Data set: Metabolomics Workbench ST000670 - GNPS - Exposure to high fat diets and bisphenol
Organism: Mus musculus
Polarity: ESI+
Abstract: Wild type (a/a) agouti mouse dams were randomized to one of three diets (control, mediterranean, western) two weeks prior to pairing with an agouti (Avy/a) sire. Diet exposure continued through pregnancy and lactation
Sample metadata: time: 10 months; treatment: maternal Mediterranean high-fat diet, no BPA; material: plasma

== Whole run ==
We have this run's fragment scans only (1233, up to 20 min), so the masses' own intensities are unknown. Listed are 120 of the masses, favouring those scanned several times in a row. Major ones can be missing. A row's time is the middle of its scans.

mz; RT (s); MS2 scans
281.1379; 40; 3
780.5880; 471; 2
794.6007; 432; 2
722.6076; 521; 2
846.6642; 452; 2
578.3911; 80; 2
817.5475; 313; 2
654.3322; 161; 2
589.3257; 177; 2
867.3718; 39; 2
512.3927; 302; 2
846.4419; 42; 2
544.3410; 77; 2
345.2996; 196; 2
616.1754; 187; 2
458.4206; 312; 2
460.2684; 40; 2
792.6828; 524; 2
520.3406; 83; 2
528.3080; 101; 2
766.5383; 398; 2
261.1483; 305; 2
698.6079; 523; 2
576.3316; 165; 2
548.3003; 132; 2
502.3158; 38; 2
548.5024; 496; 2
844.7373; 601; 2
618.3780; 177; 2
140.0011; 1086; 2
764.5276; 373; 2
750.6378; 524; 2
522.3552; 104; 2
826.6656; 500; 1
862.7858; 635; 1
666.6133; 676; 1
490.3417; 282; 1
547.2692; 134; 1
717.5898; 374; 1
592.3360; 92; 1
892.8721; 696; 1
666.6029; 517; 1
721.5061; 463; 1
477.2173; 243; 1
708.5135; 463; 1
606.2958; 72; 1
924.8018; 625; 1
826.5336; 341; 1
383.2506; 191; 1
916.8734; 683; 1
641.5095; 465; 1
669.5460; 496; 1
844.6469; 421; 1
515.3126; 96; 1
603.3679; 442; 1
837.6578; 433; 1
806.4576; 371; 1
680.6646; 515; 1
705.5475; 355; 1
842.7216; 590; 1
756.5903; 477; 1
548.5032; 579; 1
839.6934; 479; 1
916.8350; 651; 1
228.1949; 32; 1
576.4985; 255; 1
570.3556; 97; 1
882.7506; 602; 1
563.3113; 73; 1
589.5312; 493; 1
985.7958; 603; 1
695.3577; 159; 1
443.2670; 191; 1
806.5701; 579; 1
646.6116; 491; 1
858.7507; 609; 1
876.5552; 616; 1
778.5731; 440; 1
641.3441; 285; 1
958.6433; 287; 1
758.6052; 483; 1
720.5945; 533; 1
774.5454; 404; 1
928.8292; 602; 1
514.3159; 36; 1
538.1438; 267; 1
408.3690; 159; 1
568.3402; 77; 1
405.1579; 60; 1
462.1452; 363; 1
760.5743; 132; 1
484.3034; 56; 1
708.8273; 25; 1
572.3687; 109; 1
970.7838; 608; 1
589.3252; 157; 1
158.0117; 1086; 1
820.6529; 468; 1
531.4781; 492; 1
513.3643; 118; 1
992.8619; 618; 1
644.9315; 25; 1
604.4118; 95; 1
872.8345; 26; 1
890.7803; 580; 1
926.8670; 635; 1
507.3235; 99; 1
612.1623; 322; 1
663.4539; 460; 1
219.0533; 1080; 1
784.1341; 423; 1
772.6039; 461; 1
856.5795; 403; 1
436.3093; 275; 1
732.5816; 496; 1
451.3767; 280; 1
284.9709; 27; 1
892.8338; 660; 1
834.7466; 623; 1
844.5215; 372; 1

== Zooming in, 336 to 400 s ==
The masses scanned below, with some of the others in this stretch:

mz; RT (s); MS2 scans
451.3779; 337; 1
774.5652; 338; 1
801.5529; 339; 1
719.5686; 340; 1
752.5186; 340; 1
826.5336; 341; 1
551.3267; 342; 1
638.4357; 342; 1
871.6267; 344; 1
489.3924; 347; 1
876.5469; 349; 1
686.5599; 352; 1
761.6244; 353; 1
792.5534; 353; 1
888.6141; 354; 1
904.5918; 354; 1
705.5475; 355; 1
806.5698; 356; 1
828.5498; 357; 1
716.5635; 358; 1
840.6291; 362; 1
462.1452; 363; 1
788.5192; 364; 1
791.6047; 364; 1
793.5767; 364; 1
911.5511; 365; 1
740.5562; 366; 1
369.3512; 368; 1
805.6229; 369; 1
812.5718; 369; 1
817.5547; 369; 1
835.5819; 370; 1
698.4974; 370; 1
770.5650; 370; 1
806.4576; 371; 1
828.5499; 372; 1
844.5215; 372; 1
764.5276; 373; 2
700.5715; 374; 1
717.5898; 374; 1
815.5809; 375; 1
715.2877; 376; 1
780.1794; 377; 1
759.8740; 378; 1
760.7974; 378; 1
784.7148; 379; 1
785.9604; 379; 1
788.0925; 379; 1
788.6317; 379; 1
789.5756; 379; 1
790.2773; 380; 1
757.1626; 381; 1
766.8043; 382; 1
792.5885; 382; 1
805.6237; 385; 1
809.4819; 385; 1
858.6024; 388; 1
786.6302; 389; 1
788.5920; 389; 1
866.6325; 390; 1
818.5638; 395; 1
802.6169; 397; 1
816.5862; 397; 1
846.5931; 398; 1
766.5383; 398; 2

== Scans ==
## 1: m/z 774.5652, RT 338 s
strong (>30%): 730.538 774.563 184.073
Likely the lipid PS O-36:2 (C42H80NO9P, [M+H]+).
Peak formulas, by exact mass:
- m/z 774.563 C42H81NO9P+ precursor
- m/z 730.538 C40H77NO8P+ loss of C2H4O
- m/z 184.073 C5H15NO4P+

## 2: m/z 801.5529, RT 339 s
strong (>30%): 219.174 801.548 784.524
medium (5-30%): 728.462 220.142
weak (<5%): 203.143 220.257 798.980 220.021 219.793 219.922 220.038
[M+NH4]+ of C48H69N3O6; best candidate, uncertain: Irganox 3114, CC(C)(C)c1cc(Cn2c(=O)n(Cc3cc(C(C)(C)C)c(O)c(C(C)(C)C)c3)c(=O)n(Cc3cc(C(C)(C)C)c(O)c(C(C)(C)C)c3)c2=O)cc(C(C)(C)C)c1O. Class: Benzene and substituted derivatives.
Peak formulas, by exact mass:
- m/z 801.548 C48H73N4O6+ precursor
- m/z 784.524 C48H70N3O6+ loss of NH3
- m/z 728.462 C44H62N3O6+ loss of C4H11N
- m/z 219.174 C15H23O+
- m/z 203.143 C14H19O+
Structure candidates for C48H69N3O6 [M+NH4]+, most likely first:
- Irganox 3114, CC(C)(C)c1cc(Cn2c(=O)n(Cc3cc(C(C)(C)C)c(O)c(C(C)(C)C)c3)c(=O)n(Cc3cc(C(C)(C)C)c(O)c(C(C)(C)C)c3)c2=O)cc(C(C)(C)C)c1O: 66%
- none of these: 34%

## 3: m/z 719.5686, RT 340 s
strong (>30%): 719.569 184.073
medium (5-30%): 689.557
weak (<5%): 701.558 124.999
Likely formula C39H79N2O7P ([M+H]+, ion C39H80N2O7P+).
Peak formulas, by exact mass:
- m/z 719.569 C39H80N2O7P+ precursor
- m/z 689.557 C38H78N2O6P+ loss of CH2O
- m/z 184.073 C5H15NO4P+

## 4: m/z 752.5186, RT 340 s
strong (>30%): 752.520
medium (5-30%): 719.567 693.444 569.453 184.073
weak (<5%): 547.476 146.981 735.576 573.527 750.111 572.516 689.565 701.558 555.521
Ion formula probably C40H76NNaO8P+. Class: Glycerophospholipids.
Peak formulas, by exact mass:
- m/z 752.520 C40H76NNaO8P+ precursor
- m/z 693.444 C37H67NaO8P+ loss of C3H9N
- m/z 573.527 C38H69O3+
- m/z 146.981 C2H5NaO4P+

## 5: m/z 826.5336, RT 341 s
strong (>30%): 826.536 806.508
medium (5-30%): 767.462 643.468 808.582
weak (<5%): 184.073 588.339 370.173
Ion formula C46H78NNaO8P+; adduct and structure open.

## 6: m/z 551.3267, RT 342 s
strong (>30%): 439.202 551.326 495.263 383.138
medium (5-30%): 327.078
[M+H]+ of C34H47O4P; best candidate, uncertain: bis(2,4-ditert-butylphenyl) phenyl phosphate, CC(C)(C)c1ccc(OP(=O)(Oc2ccccc2)Oc2ccc(C(C)(C)C)cc2C(C)(C)C)c(C(C)(C)C)c1. Class: Organic phosphoric acids and derivatives.
Peak formulas, by exact mass:
- m/z 551.326 C34H48O4P+ precursor
- m/z 495.263 C30H40O4P+ loss of C4H8
- m/z 439.202 C26H32O4P+
- m/z 383.138 C22H24O4P+
- m/z 327.078 C18H16O4P+
Structure candidates for C34H47O4P [M+H]+, most likely first:
- bis(2,4-ditert-butylphenyl) phenyl phosphate, CC(C)(C)c1ccc(OP(=O)(Oc2ccccc2)Oc2ccc(C(C)(C)C)cc2C(C)(C)C)c(C(C)(C)C)c1: 55%
- none of these: 45%

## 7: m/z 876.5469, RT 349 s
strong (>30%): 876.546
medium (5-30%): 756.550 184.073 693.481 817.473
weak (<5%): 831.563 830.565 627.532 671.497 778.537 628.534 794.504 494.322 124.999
Likely formula C50H80NO8P ([M+Na]+, ion C50H80NNaO8P+). This scan alone may not settle the call.
Peak formulas, by exact mass:
- m/z 876.546 C50H80NNaO8P+ precursor
- m/z 817.473 C47H71NaO8P+ loss of C3H9N

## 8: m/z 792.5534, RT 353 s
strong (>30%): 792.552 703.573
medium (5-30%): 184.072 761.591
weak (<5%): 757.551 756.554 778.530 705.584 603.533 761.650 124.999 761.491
Ion formula probably C45H79NO8P+.

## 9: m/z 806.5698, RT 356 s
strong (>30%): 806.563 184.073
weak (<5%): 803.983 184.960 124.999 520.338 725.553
Level 3: PC 38:6 | C46H80NO8P | [M+H]+.
Peak formulas, by exact mass:
- m/z 806.563 C46H81NO8P+ precursor
- m/z 184.073 C5H15NO4P+
- m/z 124.999 C2H6O4P+

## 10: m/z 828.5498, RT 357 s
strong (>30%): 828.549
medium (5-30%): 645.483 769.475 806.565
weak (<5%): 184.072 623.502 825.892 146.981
Appears at about the same time as scan 9, and together they fit one molecule, C46H80NO8P, as [M+H]+ there and [M+Na]+ here. That would make the ion C46H80NNaO8P+.
Peak formulas, by exact mass:
- m/z 828.549 C46H80NNaO8P+ precursor
- m/z 769.475 C43H71NaO8P+ loss of C3H9N
- m/z 146.981 C2H5NaO4P+

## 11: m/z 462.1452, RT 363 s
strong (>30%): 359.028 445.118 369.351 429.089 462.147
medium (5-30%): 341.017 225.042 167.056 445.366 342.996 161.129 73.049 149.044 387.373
Likely siloxane background ion.

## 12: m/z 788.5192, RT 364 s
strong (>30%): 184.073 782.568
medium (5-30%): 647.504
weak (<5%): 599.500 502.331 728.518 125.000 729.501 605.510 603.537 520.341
Ion formula C45H75NO8P+; adduct and structure open. Class: Glycerophospholipids.
Peak formulas, by exact mass:
- m/z 647.504 C43H67O4+
- m/z 599.500 C39H67O4+
- m/z 502.331 C26H49NO6P+
- m/z 184.073 C5H15NO4P+

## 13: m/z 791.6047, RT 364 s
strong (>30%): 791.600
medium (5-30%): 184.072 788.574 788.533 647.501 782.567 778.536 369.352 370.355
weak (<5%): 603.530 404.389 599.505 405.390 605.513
A weak lead: SM 41:6;O2, C46H83N2O6P, [M+H]+.

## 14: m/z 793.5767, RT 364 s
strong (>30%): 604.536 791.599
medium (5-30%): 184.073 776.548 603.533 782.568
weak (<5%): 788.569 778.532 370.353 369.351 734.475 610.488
Ion formula probably C42H83NO10P+. The selected precursor is its M+1 isotope peak.

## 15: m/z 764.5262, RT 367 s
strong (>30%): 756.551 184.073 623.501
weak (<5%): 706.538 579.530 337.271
Ion formula C43H75NO8P+; adduct and structure open.

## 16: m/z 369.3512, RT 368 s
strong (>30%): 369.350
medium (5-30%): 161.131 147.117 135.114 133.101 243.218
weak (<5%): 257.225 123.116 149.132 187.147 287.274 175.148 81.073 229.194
Ion formula C27H45+; adduct and structure open.

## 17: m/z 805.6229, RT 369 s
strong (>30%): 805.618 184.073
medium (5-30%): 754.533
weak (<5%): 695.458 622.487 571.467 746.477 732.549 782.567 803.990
Likely formula C47H85N2O6P ([M+H]+, ion C47H86N2O6P+). Class: Sphingolipids.
Peak formulas, by exact mass:
- m/z 805.618 C47H86N2O6P+ precursor
- m/z 184.073 C5H15NO4P+

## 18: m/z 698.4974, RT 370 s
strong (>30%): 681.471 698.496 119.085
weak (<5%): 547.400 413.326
Ion formula probably C42H68NO7+.
Peak formulas, by exact mass:
- m/z 698.496 C42H68NO7+ precursor
- m/z 681.471 C42H65O7+ loss of NH3
- m/z 119.085 C9H11+
Structure candidates for C42H64O7 [M+NH4]+, most likely first:
- CCCCCCCCCCCCCCCCCC(=O)OCC(O)C1OC(c2ccc(C)c(C)c2)OC2COC(c3ccc(C)c(C)c3)OC21: 14%
- none of these: 86%

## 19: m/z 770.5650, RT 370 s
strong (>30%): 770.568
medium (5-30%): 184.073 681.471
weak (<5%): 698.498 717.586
Ion formula probably C43H81NO8P+.
Peak formulas, by exact mass:
- m/z 770.568 C43H81NO8P+ precursor
- m/z 681.471 C38H68NO7P+•
- m/z 184.073 C5H15NO4P+

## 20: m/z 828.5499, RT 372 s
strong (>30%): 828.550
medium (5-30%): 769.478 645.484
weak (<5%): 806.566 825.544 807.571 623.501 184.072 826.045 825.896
Likely formula C46H80NO8P ([M+Na]+, ion C46H80NNaO8P+). Class: Glycerophospholipids.
Peak formulas, by exact mass:
- m/z 828.550 C46H80NNaO8P+ precursor
- m/z 769.478 C43H71NaO8P+ loss of C3H9N

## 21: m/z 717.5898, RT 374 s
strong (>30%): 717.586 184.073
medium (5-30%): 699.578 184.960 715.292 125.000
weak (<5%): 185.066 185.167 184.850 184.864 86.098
Lipid: SM 35:1;O2 (C40H81N2O6P, [M+H]+).
Peak formulas, by exact mass:
- m/z 717.586 C40H82N2O6P+ precursor
- m/z 699.578 C40H80N2O5P+ loss of H2O
- m/z 184.073 C5H15NO4P+
- m/z 125.000 C2H6O4P+

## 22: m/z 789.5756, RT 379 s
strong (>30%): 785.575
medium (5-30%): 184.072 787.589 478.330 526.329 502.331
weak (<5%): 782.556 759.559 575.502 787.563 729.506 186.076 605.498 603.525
Ion formula probably C42H82N2O9P+.

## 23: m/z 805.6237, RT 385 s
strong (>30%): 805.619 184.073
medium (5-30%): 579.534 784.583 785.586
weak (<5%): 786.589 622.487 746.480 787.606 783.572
Likely formula C47H85N2O6P ([M+H]+, ion C47H86N2O6P+).

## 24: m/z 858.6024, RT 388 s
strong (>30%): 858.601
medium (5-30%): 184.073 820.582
Likely formula C50H84NO8P ([M+H]+, ion C50H85NO8P+). Class: Glycerophospholipids.
Peak formulas, by exact mass:
- m/z 858.601 C50H85NO8P+ precursor
- m/z 820.582 C47H83NO8P+ loss of C3H2
- m/z 184.073 C5H15NO4P+

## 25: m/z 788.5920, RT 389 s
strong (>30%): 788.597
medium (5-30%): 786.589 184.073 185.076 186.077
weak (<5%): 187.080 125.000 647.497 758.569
Ion formula probably C47H83NO6P+. Another ion of the same compound would help confirm this.

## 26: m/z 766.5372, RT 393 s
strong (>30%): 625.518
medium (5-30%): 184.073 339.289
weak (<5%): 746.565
Ion formula C43H77NO8P+; adduct and structure open. Class: Glycerophospholipids.
Peak formulas, by exact mass:
- m/z 625.518 C41H69O4+
- m/z 339.289 C21H39O3+
- m/z 184.073 C5H15NO4P+

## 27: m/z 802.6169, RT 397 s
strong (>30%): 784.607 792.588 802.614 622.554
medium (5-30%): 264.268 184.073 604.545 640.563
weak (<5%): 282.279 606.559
Likely formula C48H83NO8 ([M+H]+, ion C48H84NO8+). Class: Sphingolipids.
Peak formulas, by exact mass:
- m/z 802.614 C48H84NO8+ precursor
- m/z 784.607 C48H82NO7+ loss of H2O
- m/z 640.563 C42H74NO3+
- m/z 622.554 C42H72NO2+
- m/z 604.545 C42H70NO+
- m/z 264.268 C18H34N+

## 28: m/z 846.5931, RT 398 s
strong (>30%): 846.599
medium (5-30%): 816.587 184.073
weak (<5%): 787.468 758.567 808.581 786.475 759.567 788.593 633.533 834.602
Ion formula probably C49H85NO8P+.
Peak formulas, by exact mass:
- m/z 846.599 C49H85NO8P+ precursor
- m/z 816.587 C48H83NO7P+ loss of CH2O
- m/z 808.581 C46H83NO8P+ loss of C3H2
- m/z 759.567 C46H80O6P+ loss of C3H5NO2
- m/z 184.073 C5H15NO4P+

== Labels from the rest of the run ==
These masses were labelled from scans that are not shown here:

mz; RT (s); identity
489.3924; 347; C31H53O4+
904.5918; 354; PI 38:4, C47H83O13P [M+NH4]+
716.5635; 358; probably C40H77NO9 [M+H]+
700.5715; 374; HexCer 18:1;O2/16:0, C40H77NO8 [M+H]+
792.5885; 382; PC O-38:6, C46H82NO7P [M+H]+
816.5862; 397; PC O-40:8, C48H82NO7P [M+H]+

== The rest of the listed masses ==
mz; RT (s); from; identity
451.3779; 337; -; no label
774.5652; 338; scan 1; likely PS O-36:2, C42H80NO9P [M+H]+
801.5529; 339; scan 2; tentatively Irganox 3114, C48H69N3O6 [M+NH4]+, usually a lab contaminant
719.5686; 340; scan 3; probably C39H79N2O7P [M+H]+
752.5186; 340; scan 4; tentatively C40H76NNaO8P+
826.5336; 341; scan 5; probably C46H78NNaO8P+
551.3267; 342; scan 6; tentatively bis(2,4-ditert-butylphenyl) phenyl phosphate, C34H47O4P [M+H]+, usually a lab contaminant
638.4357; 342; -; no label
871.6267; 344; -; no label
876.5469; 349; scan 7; probably C50H80NO8P [M+Na]+
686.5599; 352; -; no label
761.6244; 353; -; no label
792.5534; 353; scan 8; tentatively C45H79NO8P+
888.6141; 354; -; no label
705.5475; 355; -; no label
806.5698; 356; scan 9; PC 38:6, C46H80NO8P [M+H]+
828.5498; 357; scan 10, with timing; probably [M+Na]+ of the molecule that gives 806.5698 (PC 38:6)
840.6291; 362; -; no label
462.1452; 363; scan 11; probably a siloxane background ion
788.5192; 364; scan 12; C45H75NO8P+
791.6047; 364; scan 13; tentatively SM 41:6;O2, C46H83N2O6P [M+H]+
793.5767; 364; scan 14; perhaps an isotope peak of C42H83NO10P+
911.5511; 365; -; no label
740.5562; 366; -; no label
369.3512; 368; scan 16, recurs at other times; probably C27H45+ (perhaps background, or a peak's tail)
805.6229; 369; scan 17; probably C47H85N2O6P [M+H]+
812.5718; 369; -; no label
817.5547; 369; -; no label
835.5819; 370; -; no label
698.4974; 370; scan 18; tentatively C42H68NO7+
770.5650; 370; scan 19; tentatively C43H81NO8P+
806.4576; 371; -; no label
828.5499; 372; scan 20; probably C46H80NO8P [M+Na]+
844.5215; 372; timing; probably [M+K]+ of the molecule that gives 828.5499 (C46H80NO8P)
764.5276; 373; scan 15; probably C43H75NO8P+
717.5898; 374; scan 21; SM 35:1;O2, C40H81N2O6P [M+H]+
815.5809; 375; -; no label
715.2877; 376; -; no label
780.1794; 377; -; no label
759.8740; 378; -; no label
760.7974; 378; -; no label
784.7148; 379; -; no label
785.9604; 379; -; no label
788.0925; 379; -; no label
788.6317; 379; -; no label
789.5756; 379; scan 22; tentatively C42H82N2O9P+
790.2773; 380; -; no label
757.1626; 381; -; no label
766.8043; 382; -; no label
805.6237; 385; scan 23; probably C47H85N2O6P [M+H]+
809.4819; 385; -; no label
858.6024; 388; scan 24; probably C50H84NO8P [M+H]+
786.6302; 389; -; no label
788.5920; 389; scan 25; tentatively C47H83NO6P+
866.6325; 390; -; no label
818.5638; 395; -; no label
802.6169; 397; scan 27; probably C48H83NO8 [M+H]+
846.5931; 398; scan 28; tentatively C49H85NO8P+
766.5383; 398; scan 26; C43H77NO8P+

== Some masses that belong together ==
- At 356 s, 2 masses probably come from one molecule, PC 38:6 (C46H80NO8P): 806.5698 [M+H]+ and 828.5498 [M+Na]+.
- At 372 s, 2 masses probably come from one molecule, C46H80NO8P: 828.5499 [M+Na]+ and 844.5215 [M+K]+.